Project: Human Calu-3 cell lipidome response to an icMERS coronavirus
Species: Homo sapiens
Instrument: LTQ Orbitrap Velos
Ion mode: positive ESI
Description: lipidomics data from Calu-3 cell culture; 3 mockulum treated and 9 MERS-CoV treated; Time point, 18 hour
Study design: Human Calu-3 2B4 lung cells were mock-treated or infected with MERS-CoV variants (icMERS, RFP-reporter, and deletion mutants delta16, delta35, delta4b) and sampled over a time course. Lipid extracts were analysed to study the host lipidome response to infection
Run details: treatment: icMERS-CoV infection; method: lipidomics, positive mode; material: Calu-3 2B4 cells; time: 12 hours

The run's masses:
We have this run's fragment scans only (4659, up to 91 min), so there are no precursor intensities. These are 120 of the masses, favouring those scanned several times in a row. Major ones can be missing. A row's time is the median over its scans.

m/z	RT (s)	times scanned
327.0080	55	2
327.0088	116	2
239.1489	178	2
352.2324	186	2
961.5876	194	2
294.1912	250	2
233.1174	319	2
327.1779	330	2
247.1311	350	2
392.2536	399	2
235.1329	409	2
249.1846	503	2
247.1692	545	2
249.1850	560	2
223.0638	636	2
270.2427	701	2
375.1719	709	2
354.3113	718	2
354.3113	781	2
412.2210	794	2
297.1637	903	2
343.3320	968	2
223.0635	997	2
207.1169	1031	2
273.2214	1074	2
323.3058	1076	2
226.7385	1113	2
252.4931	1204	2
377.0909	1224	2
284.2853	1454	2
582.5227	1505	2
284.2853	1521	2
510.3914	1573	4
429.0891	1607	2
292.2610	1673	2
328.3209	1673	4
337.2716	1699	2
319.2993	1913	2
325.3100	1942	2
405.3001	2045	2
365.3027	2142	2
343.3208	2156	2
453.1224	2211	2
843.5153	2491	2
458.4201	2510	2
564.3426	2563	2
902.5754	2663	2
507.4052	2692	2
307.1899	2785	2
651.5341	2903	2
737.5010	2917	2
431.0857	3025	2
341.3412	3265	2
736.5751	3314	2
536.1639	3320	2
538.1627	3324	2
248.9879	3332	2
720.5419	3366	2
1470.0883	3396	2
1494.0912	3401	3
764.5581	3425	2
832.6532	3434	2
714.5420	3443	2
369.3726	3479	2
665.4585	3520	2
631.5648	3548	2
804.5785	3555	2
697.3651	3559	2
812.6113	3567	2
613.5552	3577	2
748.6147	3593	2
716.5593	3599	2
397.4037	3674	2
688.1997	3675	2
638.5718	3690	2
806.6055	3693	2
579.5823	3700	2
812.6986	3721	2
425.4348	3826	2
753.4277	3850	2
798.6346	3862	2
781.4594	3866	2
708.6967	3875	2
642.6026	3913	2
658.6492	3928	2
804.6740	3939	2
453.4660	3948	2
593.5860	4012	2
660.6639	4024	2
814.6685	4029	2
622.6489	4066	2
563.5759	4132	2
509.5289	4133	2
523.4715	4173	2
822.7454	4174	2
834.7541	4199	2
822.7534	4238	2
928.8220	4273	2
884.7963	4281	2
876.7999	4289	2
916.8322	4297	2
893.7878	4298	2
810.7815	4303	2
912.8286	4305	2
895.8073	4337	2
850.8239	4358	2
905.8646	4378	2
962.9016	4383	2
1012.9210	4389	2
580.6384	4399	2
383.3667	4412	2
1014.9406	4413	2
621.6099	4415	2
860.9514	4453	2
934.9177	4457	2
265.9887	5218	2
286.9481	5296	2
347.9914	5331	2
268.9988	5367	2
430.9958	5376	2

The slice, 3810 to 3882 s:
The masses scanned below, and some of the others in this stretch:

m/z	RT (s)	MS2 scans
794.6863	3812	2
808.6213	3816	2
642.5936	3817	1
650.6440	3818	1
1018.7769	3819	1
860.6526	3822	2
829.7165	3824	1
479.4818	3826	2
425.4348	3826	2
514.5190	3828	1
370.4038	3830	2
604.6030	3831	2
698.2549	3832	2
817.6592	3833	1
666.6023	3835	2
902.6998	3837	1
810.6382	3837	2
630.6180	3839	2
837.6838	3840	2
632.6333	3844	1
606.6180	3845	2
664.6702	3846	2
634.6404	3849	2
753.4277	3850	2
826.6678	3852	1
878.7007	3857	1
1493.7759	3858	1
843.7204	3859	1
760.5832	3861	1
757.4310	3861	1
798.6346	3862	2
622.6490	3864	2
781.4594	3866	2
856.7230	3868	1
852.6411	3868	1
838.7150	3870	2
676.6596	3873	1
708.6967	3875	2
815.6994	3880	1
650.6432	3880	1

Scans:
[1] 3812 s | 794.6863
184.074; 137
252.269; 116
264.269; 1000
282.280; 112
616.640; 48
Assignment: C48H92NO7+; most likely C48H93NO8 as [M+H-H2O]+. No structure assigned. Likely class: Sphingolipids.
Assigned peaks: m/z 616.640 C42H82NO+ (loss of C6H10O6) | m/z 282.280 C18H36NO+ | m/z 264.269 C18H34N+ | m/z 252.269 C17H34N+

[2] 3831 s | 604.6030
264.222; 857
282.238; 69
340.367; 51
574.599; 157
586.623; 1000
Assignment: Composition C40H78NO2+; not identified further. A better scan would help confirm this. Some main peaks are unassigned, so the spectrum may be mixed.

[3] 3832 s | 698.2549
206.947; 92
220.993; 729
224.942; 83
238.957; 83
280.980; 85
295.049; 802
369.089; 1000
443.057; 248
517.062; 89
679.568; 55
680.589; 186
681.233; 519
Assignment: Likely siloxane background ion. A better scan would help confirm this.

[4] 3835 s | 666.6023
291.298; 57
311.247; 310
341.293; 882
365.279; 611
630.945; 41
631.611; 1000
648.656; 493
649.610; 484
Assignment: Composition C41H80NO5+; not identified further. A better scan would help confirm this. Some main peaks are unassigned, so the spectrum may be mixed.

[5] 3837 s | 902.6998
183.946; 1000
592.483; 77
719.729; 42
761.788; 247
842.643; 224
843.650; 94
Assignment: Tentative composition C52H98NNaO7P+. This ion alone may not settle the call. Some main peaks are unassigned, so the spectrum may be mixed.

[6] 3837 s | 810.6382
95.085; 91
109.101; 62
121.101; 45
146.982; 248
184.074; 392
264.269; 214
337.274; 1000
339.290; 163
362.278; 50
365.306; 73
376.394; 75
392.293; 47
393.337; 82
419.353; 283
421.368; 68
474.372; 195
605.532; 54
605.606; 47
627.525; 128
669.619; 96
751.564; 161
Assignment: Tentative composition C47H89NO7P+.
Assigned peaks: m/z 751.564 C44H80O7P+ (loss of C3H9N) | m/z 669.619 C45H81O3+ (loss of C2H8NO4P) | m/z 627.525 C40H69NO4+• | m/z 474.372 C26H53NO4P+ | m/z 421.368 C27H49O3+ | m/z 419.353 C27H47O3+ | m/z 393.337 C25H45O3+ | m/z 392.293 C20H43NO4P+ | m/z 376.394 C26H50N+ | m/z 365.306 C23H41O3+ | m/z 339.290 C21H39O3+ | m/z 337.274 C21H37O3+ | m/z 264.269 C18H34N+ | m/z 184.074 C5H15NO4P+ | m/z 121.101 C9H13+ | m/z 109.101 C8H13+ | m/z 95.085 C7H11+

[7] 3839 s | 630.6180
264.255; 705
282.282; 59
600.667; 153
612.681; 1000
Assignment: Composition C42H80NO2+; not identified further. A better scan would help confirm this. Some main peaks are unassigned, so the spectrum may be mixed.

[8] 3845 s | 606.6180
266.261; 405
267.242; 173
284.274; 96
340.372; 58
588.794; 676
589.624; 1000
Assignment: Composition C40H80NO2+; not identified further. A better scan would help confirm this. Some main peaks are unassigned, so the spectrum may be mixed.

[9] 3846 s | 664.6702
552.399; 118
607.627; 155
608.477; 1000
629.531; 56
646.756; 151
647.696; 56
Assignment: Likely inorganic or metal-containing ion. A better scan would help confirm this.

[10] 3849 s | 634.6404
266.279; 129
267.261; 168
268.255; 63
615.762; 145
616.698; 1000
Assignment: Tentative composition C42H82NO2+. The selected precursor is its M+2 isotope peak.

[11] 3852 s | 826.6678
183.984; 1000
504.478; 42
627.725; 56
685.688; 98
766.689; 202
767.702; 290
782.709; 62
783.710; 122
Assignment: Tentative composition C48H93NO7P+. This ion alone may not settle the call. Some main peaks are unassigned, so the spectrum may be mixed.

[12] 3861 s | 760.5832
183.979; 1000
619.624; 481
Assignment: Tentatively the lipid PC 34:1 (C42H82NO8P, [M+H]+). A better scan would help confirm this.

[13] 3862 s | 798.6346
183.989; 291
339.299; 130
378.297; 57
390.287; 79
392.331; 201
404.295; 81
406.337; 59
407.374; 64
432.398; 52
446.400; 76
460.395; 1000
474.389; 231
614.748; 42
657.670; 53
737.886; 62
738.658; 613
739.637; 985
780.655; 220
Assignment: Tentative composition C46H89NO7P+. A better scan would help confirm this.

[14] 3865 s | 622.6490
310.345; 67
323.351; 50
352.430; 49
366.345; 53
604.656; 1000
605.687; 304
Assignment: Composition C41H84NO2+; not identified further. A better scan would help confirm this.

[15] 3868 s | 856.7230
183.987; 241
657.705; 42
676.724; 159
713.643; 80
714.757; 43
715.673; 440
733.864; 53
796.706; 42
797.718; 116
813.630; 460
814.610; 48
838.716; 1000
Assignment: Probably HexCer 44:1;O3, C50H97NO9, as [M+H]+.

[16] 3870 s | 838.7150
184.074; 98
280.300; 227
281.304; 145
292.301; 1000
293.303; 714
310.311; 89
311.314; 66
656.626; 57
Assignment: Tentatively the lipid HexCer 44:2;O2 (C50H95NO8, [M+H]+).
Assigned peaks: m/z 310.311 C20H40NO+ | m/z 292.301 C20H38N+ | m/z 280.300 C19H38N+

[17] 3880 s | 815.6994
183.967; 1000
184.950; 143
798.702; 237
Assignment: Tentative composition C47H96N2O6P+.

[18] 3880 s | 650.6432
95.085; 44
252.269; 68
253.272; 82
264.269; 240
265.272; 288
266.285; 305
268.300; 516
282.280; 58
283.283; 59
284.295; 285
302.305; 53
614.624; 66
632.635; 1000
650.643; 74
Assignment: Lipid Cer 42:1;O2 (C42H83NO3, [M+H]+); chains and positions are not fixed.
Assigned peaks: m/z 650.643 C42H84NO3+ (precursor) | m/z 632.635 C42H82NO2+ (loss of H2O) | m/z 614.624 C42H80NO+ (loss of 2 H2O) | m/z 302.305 C18H40NO2+ | m/z 284.295 C18H38NO+ | m/z 282.280 C18H36NO+ | m/z 268.300 C18H38N+ | m/z 266.285 C18H36N+ | m/z 264.269 C18H34N+ | m/z 252.269 C17H34N+ | m/z 95.085 C7H11+

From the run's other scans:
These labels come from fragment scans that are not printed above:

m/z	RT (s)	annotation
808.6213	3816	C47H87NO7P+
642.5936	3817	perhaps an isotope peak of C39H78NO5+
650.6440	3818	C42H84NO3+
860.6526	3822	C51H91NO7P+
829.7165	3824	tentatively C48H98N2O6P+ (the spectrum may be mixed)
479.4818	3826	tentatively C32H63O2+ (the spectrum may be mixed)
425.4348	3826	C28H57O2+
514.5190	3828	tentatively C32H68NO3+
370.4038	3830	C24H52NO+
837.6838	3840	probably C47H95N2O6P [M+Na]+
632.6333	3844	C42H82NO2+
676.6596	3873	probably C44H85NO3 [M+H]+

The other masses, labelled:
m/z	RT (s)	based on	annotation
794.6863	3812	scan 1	probably C48H93NO8 [M+H-H2O]+
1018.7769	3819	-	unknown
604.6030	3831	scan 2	probably C40H78NO2+ (the spectrum may be mixed)
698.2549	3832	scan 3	probably a siloxane background ion
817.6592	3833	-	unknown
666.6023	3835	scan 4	probably C41H80NO5+ (the spectrum may be mixed)
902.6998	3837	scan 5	tentatively C52H98NNaO7P+ (the spectrum may be mixed)
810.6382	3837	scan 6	tentatively C47H89NO7P+
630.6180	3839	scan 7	probably C42H80NO2+ (the spectrum may be mixed)
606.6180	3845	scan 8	probably C40H80NO2+ (the spectrum may be mixed)
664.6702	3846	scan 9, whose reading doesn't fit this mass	unknown
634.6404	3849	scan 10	perhaps an isotope peak of C42H82NO2+
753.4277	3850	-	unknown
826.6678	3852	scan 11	tentatively C48H93NO7P+ (the spectrum may be mixed)
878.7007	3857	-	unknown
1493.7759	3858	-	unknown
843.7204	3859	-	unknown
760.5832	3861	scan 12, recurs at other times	tentatively PC 34:1, C42H82NO8P [M+H]+ (perhaps background, or a peak's tail)
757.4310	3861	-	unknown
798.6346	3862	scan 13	tentatively C46H89NO7P+
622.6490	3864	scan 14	probably C41H84NO2+
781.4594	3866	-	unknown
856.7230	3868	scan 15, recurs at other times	likely HexCer 44:1;O3, C50H97NO9 [M+H]+ (perhaps background, or a peak's tail)
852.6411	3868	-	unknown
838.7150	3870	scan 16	tentatively HexCer 44:2;O2, C50H95NO8 [M+H]+
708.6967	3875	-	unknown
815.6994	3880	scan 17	tentatively C47H96N2O6P+
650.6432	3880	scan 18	Cer 42:1;O2, C42H83NO3 [M+H]+